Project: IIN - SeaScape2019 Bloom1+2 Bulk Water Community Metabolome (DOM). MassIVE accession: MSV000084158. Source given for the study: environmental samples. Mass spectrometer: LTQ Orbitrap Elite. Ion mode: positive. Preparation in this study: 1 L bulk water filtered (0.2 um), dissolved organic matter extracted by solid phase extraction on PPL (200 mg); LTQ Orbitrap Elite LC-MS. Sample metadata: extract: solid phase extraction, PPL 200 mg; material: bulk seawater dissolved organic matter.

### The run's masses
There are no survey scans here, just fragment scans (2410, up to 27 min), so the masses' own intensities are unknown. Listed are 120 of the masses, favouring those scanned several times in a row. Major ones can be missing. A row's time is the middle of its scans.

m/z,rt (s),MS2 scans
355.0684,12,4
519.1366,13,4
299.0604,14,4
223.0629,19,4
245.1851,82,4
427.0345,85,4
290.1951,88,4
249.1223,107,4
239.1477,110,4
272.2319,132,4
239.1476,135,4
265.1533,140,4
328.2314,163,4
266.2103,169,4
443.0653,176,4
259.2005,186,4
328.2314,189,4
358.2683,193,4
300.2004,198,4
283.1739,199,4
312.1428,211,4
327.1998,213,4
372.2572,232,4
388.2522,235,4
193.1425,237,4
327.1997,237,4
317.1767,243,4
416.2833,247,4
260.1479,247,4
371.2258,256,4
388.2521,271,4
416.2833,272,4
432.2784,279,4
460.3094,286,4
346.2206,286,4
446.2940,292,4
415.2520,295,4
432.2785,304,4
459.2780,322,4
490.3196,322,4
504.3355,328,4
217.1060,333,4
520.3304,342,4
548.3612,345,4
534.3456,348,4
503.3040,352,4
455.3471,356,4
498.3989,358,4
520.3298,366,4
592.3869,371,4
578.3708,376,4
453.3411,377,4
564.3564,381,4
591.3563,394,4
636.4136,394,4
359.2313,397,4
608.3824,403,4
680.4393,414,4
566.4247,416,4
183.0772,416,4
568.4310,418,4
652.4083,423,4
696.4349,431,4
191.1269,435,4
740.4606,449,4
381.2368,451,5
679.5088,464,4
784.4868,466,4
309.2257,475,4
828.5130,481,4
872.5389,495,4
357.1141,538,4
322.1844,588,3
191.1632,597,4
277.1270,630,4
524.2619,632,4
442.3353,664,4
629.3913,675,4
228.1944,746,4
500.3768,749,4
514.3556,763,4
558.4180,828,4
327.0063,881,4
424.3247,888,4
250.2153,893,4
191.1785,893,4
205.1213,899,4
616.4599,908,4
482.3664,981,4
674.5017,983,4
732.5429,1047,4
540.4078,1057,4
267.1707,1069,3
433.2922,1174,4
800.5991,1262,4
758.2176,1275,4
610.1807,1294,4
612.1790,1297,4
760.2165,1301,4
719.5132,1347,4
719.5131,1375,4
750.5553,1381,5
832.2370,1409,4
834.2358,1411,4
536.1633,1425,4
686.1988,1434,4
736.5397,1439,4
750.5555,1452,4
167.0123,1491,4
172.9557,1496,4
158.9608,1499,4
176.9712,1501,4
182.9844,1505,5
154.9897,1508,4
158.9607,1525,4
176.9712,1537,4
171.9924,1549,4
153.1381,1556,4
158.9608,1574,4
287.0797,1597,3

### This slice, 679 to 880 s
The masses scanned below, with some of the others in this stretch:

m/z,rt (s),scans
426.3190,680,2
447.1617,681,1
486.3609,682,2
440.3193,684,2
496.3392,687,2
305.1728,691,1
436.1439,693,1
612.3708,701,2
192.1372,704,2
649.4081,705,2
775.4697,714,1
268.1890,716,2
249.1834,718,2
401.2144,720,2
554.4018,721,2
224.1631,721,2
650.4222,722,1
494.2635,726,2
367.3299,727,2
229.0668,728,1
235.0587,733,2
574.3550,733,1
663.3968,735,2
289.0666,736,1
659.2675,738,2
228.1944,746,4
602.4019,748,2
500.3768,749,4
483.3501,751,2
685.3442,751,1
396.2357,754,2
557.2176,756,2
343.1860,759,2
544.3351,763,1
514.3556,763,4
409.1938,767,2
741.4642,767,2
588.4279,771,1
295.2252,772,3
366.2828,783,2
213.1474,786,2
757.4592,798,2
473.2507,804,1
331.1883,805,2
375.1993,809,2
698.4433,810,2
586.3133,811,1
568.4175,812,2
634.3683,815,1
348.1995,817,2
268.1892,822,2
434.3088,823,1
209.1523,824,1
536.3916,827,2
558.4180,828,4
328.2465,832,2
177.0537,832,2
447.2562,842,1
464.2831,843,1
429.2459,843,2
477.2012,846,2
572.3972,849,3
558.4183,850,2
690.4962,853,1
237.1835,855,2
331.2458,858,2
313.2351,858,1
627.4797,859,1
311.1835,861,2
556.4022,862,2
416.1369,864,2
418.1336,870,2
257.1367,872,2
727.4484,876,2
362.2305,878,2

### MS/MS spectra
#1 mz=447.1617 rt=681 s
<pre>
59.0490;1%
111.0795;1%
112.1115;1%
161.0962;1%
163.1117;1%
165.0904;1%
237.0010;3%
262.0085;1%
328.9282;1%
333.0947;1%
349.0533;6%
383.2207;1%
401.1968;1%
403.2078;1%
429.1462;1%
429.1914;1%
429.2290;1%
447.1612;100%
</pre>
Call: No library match. Candidate ion formulas, none certain: C23H32BrN2O2+, score 0.42. Small ions: 163.1117 C11H15O+, 112.1115 C7H14N+, 59.0490 C3H7O+.

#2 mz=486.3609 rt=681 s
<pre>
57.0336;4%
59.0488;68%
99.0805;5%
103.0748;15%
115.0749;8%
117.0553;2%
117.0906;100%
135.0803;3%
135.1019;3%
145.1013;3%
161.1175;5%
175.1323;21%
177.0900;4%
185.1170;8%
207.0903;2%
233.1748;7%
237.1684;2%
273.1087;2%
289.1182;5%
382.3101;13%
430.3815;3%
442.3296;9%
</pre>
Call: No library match. Formula: undetermined. Small ions: 117.0906 C6H13O2+, 115.0749 C6H11O2+, 103.0748 C5H11O2+, 99.0805 C6H11O+, 59.0488 C3H7O+.

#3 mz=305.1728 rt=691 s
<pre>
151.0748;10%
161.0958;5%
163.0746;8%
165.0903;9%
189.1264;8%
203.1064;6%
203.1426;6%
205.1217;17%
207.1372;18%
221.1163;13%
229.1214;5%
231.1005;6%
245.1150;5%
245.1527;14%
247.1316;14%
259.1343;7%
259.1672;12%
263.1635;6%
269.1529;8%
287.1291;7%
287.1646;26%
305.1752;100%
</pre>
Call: Composition C18H25O4+; not identified further. Confidence 1.00.
Fragment ions: 151.0748 C9H11O2+; 161.0958 C11H13O+; 163.0746 C10H11O2+; 165.0903 C10H13O2+; 189.1264 C13H17O+; 203.1064 C13H15O2+; 203.1426 C14H19O+; 205.1217 C13H17O2+; 207.1372 C13H19O2+; 221.1163 C13H17O3+; 229.1214 C15H17O2+; 231.1005 C14H15O3+; 245.1527 C16H21O2+; 247.1316 C15H19O3+; 263.1635 C16H23O3+; 269.1529 C18H21O2+; 305.1752 C18H25O4+ precursor

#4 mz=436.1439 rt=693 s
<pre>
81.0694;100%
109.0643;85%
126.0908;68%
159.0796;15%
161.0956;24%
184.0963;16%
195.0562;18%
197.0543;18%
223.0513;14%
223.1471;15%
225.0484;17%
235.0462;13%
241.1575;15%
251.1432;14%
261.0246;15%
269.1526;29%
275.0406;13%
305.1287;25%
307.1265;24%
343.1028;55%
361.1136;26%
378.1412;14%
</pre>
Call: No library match. Formula: undetermined. Neutral losses: C2H5NO2 to 361.1136. Small ions: 126.0908 C7H12NO+, 109.0643 C7H9O+, 81.0694 C6H9+.

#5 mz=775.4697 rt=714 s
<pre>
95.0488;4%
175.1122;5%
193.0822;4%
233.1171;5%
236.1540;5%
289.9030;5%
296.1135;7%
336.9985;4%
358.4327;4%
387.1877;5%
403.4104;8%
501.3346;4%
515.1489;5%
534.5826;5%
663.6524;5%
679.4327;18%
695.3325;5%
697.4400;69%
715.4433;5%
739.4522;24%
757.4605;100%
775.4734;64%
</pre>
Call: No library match. Formula: undetermined. Neutral losses: H2O to 757.4605, 2 H2O to 739.4522.

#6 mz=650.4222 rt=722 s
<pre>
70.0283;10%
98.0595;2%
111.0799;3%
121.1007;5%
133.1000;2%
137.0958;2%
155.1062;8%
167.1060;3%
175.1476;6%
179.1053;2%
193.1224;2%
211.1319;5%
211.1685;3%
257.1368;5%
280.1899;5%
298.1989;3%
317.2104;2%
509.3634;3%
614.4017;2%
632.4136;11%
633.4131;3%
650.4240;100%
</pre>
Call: Ion formula probably C36H60NO9+. Confidence 0.61.
Fragment ions: 70.0283 C3H4NO+; 98.0595 C5H8NO+; 111.0799 C7H11O+; 121.1007 C9H13+; 133.1000 C10H13+; 137.0958 C9H13O+; 155.1062 C9H15O2+; 167.1060 C10H15O2+; 175.1476 C13H19+; 179.1053 C11H15O2+; 193.1224 C12H17O2+; 211.1319 C12H19O3+; 211.1685 C13H23O2+; 257.1368 C13H21O5+; 280.1899 C16H26NO3+; 317.2104 C20H29O3+; 614.4017 C36H56NO7+; 632.4136 C36H58NO8+; 650.4240 C36H60NO9+ precursor

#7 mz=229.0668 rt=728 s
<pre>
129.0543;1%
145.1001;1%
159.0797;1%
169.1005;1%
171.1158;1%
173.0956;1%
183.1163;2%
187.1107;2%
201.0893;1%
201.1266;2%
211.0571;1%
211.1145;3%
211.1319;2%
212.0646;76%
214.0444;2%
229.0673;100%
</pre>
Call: Ion C14H13OS+, likely [M+H]+ of C14H12OS; structure open. Confidence 0.76.
Ranked candidates for C14H12OS [M+H]+: 2,8-dimethyldibenzothiophene 5-oxide, Cc1ccc2c(c1)-c1cc(C)ccc1S2=O (16%); 2-methyl-9H-thioxanthene 10-oxide, Cc1ccc2c(c1)Cc1ccccc1S2=O (5%); 2-methylsulfinyl-9H-fluorene, CS(=O)c1ccc2c(c1)Cc1ccccc1-2 (3%); 3,7-dimethyldibenzothiophene 5-oxide, Cc1ccc2c(c1)S(=O)c1cc(C)ccc1-2 (3%); not listed (73%)
Fragment ions: 212.0646 C14H12S+•; 229.0673 C14H13OS+ precursor

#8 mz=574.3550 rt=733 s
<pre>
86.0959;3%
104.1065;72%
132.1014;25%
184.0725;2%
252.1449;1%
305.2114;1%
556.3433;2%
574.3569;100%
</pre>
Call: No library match. Formula: undetermined. Small ions: 132.1014 C6H14NO2+, 104.1065 C5H14NO+.

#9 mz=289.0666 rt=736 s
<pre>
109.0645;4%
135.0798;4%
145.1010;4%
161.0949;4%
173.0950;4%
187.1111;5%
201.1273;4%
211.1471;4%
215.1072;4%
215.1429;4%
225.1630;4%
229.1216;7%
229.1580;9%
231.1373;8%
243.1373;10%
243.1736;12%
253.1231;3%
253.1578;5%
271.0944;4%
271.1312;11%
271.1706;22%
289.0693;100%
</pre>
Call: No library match. Formula: undetermined. Small ions: 135.0798 C9H11O+, 109.0645 C7H9O+.

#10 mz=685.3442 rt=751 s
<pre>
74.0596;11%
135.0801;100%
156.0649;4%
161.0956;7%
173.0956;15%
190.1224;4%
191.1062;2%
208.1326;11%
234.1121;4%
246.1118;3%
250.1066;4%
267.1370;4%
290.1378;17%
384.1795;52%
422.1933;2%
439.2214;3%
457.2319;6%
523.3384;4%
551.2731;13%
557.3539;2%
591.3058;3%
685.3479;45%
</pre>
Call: Ion C40H49N2O8+, likely [M+H]+ of C40H48N2O8; structure open. Confidence 0.88. Likely class: Benzene and substituted derivatives.
Ranked candidates for C40H48N2O8 [M+H]+: CC(C)(c1ccc(O)cc1)c1ccc(OCC(O)CNC(=O)CCC(=O)NCC(O)COc2ccc(C(C)(C)c3ccc(O)cc3)cc2)cc1 (in silico) (22%); not listed (78%)
Fragment ions: 74.0596 C3H8NO+; 135.0801 C9H11O+; 161.0956 C11H13O+; 173.0956 C12H13O+; 190.1224 C12H16NO+; 208.1326 C12H18NO2+; 267.1370 C18H19O2+; 290.1378 C16H20NO4+; 384.1795 C22H26NO5+; 457.2319 C25H33N2O6+; 551.2731 C31H39N2O7+; 685.3479 C40H49N2O8+ precursor

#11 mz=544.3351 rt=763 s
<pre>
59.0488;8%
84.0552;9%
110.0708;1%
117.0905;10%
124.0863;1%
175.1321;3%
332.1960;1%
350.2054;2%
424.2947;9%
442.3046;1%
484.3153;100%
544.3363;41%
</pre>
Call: Ion C30H46N3O6+, likely [M+H]+ of C30H45N3O6; structure open. Confidence 0.82.
Fragment ions: 59.0488 C3H7O+; 84.0552 C3H6N3+; 117.0905 C6H13O2+; 424.2947 C26H38N3O2+; 484.3153 C28H42N3O4+; 544.3363 C30H46N3O6+ precursor

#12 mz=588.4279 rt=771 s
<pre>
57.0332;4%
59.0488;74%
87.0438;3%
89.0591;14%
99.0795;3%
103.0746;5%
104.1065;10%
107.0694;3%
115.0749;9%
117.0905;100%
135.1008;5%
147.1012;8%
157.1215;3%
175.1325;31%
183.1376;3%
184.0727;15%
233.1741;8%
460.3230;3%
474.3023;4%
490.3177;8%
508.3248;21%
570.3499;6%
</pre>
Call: Ion formula probably C28H62NO11+. Confidence 0.58.
Ranked candidates for C28H58O11 [M+NH4]+: COCC(O)COC(C)COC(C)COC(C)COC(C)COC(C)COC(C)COC(C)COC(C)CO (21%); not listed (79%)
Fragment ions: 59.0488 C3H7O+; 89.0591 C4H9O2+; 103.0746 C5H11O2+; 115.0749 C6H11O2+; 117.0905 C6H13O2+; 135.1008 C6H15O3+; 147.1012 C7H15O3+; 175.1325 C9H19O3+; 233.1741 C12H25O4+

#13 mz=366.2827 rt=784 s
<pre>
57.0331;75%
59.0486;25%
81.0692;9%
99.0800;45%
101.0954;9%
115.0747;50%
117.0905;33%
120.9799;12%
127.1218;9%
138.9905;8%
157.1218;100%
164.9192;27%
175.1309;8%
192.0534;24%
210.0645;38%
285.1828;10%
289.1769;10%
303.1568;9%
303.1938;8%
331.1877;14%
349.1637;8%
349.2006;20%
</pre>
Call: Tentatively C=CCOCC(C)OCC(C)OCC(C)OCC(C)OCC(C)O or a related isomer (C18H36O6, [M+NH4]+). Confidence 0.50.
Ranked candidates for C18H36O6 [M+NH4]+: C=CCOCC(C)OCC(C)OCC(C)OCC(C)OCC(C)O (10%); C=CCOC(C)COC(C)COC(C)COC(C)COC(C)CO (7%); not listed (83%)
Fragment ions: 57.0331 C3H5O+; 59.0486 C3H7O+; 81.0692 C6H9+; 99.0800 C6H11O+; 101.0954 C6H13O+; 115.0747 C6H11O2+; 117.0905 C6H13O2+; 157.1218 C9H17O2+

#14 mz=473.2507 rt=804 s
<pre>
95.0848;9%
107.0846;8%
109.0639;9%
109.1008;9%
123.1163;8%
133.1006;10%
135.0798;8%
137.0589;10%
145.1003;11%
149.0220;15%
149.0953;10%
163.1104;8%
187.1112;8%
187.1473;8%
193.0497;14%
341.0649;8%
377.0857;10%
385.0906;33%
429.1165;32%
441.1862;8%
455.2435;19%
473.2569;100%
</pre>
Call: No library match. Formula: undetermined. Small ions: 149.0953 C10H13O+, 145.1003 C11H13+, 135.0798 C9H11O+, 133.1006 C10H13+, 123.1163 C9H15+, 109.1008 C8H13+, 107.0846 C8H11+, 95.0848 C7H11+.

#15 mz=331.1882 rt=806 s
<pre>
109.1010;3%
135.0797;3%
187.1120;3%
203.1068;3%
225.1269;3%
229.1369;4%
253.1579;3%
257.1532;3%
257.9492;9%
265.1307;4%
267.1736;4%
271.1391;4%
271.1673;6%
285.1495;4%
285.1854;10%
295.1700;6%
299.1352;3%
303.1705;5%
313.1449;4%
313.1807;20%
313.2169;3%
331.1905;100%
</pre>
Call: Composition C20H27O4+; not identified further.

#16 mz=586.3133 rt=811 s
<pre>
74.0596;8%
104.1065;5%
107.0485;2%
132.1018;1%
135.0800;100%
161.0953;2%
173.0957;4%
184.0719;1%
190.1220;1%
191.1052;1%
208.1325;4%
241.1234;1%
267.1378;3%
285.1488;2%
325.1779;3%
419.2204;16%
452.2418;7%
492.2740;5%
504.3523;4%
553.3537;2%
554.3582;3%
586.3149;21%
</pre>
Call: Ion formula probably C36H44NO6+. Confidence 0.84. Likely class: Benzene and substituted derivatives.
Fragment ions: 74.0596 C3H8NO+; 104.1065 C5H14NO+; 135.0800 C9H11O+; 173.0957 C12H13O+; 419.2204 C27H31O4+; 452.2418 C27H34NO5+; 492.2740 C30H38NO5+; 586.3149 C36H44NO6+ precursor

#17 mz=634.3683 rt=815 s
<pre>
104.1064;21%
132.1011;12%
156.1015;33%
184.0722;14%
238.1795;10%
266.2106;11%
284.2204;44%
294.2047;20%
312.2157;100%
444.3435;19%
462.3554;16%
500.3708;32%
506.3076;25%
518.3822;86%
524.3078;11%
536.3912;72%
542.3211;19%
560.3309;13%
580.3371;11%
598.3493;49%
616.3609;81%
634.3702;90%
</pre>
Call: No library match. Candidate ion formulas, none certain: C36H53NNaO7+, score 0.51; C33H57KNO8+, score 0.45. If right, neutral C36H53NO7, [M+Na]+. Assuming C36H53NNaO7+: assigned ions: 616.3609 C36H51NNaO6+, 560.3309 C33H47NNaO5+, 542.3211 C33H45NNaO4+, 506.3076 C26H45NNaO7+, 444.3435 C26H47NNaO3+, 312.2157 C17H30NO4+, 294.2047 C17H28NO3+, 284.2204 C16H30NO3+, 266.2106 C16H28NO2+, 238.1795 C14H24NO2+, 156.1015 C8H14NO2+, 132.1011 C6H14NO2+, 104.1064 C5H14NO+. Neutral losses: 2 H2O to 598.3493, 3 H2O to 580.3371.

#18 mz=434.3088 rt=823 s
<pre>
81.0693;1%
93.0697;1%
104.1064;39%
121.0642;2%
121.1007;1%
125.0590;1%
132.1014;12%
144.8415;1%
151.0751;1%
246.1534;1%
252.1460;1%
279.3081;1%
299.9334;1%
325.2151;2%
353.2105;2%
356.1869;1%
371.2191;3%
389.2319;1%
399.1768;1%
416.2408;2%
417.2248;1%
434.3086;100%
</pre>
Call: [M+H]+ of C22H43NO7; probably CCCCCCCCCCCC(=O)OCC(O)COC(OCC[N+](C)(C)C)C(=O)[O-] or a near isomer. Confidence 0.76.
Fragment ions: 104.1064 C5H14NO+; 121.0642 C8H9O+; 132.1014 C6H14NO2+; 434.3086 C22H44NO7+ precursor

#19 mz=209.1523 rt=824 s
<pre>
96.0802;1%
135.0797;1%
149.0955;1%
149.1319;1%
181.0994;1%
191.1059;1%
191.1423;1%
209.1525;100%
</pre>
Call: Composition C13H21O2+; not identified further. Confidence 0.93.
Ranked candidates for C13H20O2 [M+H]+: CC1=CCC(C)C(C)(C)C1C1OC=CO1 (14%); CC(C)C1CCC(C)C2(O)CC(=O)C=C12 (5%); not listed (81%)
Fragment ions: 135.0797 C9H11O+; 149.0955 C10H13O+; 149.1319 C11H17+; 191.1423 C13H19O+; 209.1525 C13H21O2+ precursor

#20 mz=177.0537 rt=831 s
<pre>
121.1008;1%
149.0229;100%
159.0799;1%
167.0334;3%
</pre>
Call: Composition C10H9O3+; not identified further. Confidence 0.95.
Fragment ions: 149.0229 C8H5O3+

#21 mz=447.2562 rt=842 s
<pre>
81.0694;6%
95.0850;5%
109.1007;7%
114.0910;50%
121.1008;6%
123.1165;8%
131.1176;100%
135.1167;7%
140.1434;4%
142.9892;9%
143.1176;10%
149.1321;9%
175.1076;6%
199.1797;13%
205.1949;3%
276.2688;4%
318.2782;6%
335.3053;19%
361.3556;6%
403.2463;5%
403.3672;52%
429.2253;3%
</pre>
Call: Composition C22H39O9+; not identified further. This ion alone may not settle the call. Much of the strong signal is not assigned to this ion.

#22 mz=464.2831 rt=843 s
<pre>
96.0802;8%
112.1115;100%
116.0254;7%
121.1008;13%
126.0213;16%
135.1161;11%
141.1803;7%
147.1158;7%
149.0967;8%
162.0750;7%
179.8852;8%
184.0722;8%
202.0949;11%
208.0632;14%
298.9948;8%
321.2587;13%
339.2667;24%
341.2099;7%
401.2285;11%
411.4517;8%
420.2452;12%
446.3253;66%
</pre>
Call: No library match. Formula: undetermined. Small ions: 147.1158 C11H15+, 135.1161 C10H15+, 121.1008 C9H13+, 112.1115 C7H14N+, 96.0802 C6H10N+.

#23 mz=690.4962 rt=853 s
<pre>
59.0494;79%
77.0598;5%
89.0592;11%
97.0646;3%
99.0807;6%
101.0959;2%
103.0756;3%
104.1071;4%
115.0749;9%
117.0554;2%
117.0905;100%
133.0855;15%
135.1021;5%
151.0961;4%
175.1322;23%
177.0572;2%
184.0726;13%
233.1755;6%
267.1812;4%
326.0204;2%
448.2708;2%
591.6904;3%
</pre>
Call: Ion formula probably C33H72NO13+. This spectrum alone may not be enough to confirm it. Confidence 0.58.
Fragment ions: 59.0494 C3H7O+; 77.0598 C3H9O2+; 89.0592 C4H9O2+; 99.0807 C6H11O+; 115.0749 C6H11O2+; 117.0905 C6H13O2+; 133.0855 C6H13O3+; 135.1021 C6H15O3+; 151.0961 C6H15O4+; 175.1322 C9H19O3+

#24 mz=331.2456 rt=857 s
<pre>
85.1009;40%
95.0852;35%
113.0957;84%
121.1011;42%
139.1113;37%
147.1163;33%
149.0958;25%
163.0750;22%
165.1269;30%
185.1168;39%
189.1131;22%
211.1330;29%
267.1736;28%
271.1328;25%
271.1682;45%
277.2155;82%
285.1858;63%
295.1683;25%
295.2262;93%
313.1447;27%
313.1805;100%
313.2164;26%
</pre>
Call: Ion C18H35O5+, likely [M+H]+ of C18H34O5; structure open. Confidence 0.89.
Fragment ions: 85.1009 C6H13+; 95.0852 C7H11+; 113.0957 C7H13O+; 121.1011 C9H13+; 139.1113 C9H15O+; 147.1163 C11H15+; 149.0958 C10H13O+; 163.0750 C10H11O2+; 165.1269 C11H17O+; 185.1168 C10H17O3+; 277.2155 C18H29O2+; 295.2262 C18H31O3+

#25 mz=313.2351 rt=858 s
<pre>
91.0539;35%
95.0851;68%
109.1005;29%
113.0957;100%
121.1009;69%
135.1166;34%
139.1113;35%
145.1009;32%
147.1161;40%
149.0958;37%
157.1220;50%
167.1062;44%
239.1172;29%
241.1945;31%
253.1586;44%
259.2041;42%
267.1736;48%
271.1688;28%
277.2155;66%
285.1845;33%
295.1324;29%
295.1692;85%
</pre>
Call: Ion formula probably C18H33O4+. Confidence 0.86.
Fragment ions: 91.0539 C7H7+; 95.0851 C7H11+; 109.1005 C8H13+; 113.0957 C7H13O+; 121.1009 C9H13+; 135.1166 C10H15+; 139.1113 C9H15O+; 145.1009 C11H13+; 147.1161 C11H15+; 149.0958 C10H13O+; 157.1220 C9H17O2+; 167.1062 C10H15O2+; 241.1945 C18H25+; 259.2041 C18H27O+; 277.2155 C18H29O2+

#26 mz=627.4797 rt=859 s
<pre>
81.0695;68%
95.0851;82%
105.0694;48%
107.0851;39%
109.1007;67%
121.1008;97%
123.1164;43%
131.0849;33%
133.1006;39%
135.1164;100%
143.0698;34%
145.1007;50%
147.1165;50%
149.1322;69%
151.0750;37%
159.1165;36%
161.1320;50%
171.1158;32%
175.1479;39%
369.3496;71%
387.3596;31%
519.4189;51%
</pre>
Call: Ion C36H67O8+, likely [M+H]+ of C36H66O8; structure open. Confidence 0.83.
Fragment ions: 81.0695 C6H9+; 95.0851 C7H11+; 105.0694 C8H9+; 107.0851 C8H11+; 109.1007 C8H13+; 121.1008 C9H13+; 123.1164 C9H15+; 131.0849 C10H11+; 133.1006 C10H13+; 135.1164 C10H15+; 143.0698 C7H11O3+; 145.1007 C11H13+; 147.1165 C11H15+; 149.1322 C11H17+; 151.0750 C9H11O2+; 159.1165 C12H15+; 161.1320 C12H17+; 171.1158 C13H15+; 175.1479 C13H19+; 387.3596 C27H47O+

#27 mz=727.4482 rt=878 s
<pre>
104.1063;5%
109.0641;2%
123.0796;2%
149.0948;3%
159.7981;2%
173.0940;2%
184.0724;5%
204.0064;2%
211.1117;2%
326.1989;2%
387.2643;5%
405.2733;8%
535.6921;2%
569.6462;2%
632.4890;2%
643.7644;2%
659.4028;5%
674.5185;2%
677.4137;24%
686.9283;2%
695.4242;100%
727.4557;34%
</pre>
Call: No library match. Candidate ion formulas, none certain: C41H63N2O9+, score 0.09. Neutral losses: CH4O to 695.4242. Small ions: 104.1063 C5H14NO+.

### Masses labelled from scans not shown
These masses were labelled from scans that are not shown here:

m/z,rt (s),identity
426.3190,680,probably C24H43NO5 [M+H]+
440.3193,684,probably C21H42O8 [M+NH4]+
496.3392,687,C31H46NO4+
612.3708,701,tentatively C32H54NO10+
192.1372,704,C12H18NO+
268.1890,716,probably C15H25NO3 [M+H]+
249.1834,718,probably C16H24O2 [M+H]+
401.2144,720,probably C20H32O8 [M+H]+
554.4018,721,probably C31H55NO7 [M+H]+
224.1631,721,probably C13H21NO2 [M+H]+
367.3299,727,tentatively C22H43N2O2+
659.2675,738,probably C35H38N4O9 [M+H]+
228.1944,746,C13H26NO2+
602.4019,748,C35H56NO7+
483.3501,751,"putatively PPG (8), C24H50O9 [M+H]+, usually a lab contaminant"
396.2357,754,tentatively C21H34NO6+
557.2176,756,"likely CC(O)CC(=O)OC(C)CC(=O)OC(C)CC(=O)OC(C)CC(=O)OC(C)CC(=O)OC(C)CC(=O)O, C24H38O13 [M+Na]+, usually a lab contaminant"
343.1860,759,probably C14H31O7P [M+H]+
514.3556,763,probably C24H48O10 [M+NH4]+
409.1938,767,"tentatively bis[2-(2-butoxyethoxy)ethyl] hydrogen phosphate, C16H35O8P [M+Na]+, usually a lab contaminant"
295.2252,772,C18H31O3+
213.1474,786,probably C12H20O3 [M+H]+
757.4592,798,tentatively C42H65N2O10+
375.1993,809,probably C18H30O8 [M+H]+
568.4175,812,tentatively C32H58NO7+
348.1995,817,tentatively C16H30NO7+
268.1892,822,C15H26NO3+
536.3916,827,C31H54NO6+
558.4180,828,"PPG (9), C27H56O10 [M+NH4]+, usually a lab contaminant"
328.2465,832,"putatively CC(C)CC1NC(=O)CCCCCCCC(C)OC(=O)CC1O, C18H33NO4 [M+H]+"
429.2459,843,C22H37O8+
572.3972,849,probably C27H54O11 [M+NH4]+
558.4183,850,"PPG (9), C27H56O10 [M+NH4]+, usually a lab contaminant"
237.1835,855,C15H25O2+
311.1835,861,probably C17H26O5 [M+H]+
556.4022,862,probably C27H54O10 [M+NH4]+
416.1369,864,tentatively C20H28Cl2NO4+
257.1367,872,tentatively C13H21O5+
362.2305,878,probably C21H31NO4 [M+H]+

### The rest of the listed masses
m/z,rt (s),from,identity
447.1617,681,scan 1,unlabelled
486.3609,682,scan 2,unlabelled
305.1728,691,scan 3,C18H25O4+
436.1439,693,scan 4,unlabelled
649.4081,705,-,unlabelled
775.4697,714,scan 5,unlabelled
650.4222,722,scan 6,tentatively C36H60NO9+
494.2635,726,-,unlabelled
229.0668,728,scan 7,probably C14H12OS [M+H]+
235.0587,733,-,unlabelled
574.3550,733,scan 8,unlabelled
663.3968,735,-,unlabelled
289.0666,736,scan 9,unlabelled
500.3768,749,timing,"probably [M+NH4]+ of the molecule that gives 483.3501 (putatively PPG (8)), usually a lab contaminant"
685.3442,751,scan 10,probably C40H48N2O8 [M+H]+
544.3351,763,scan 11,probably C30H45N3O6 [M+H]+
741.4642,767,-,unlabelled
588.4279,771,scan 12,tentatively C28H62NO11+
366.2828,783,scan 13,"tentatively C=CCOCC(C)OCC(C)OCC(C)OCC(C)OCC(C)O or an isomer, C18H36O6 [M+NH4]+, usually a lab contaminant"
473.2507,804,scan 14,unlabelled
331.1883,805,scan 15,probably C20H27O4+
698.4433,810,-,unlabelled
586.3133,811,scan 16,tentatively C36H44NO6+
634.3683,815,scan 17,unlabelled
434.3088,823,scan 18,"likely CCCCCCCCCCCC(=O)OCC(O)COC(OCC[N+](C)(C)C)C(=O)[O-] or an isomer, C22H43NO7 [M+H]+"
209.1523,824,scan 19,C13H21O2+
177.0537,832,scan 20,C10H9O3+
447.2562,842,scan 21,probably C22H39O9+ (the spectrum may be mixed)
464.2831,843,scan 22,unlabelled
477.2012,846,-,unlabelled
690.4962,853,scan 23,tentatively C33H72NO13+
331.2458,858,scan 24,probably C18H34O5 [M+H]+
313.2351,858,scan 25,tentatively C18H33O4+
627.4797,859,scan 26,probably C36H66O8 [M+H]+
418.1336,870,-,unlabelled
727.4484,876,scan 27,unlabelled

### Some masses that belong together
- At 751 s, 2 masses probably come from one molecule, putatively PPG (8) (C24H50O9), usually a lab contaminant: 483.3501 [M+H]+ and 500.3768 [M+NH4]+.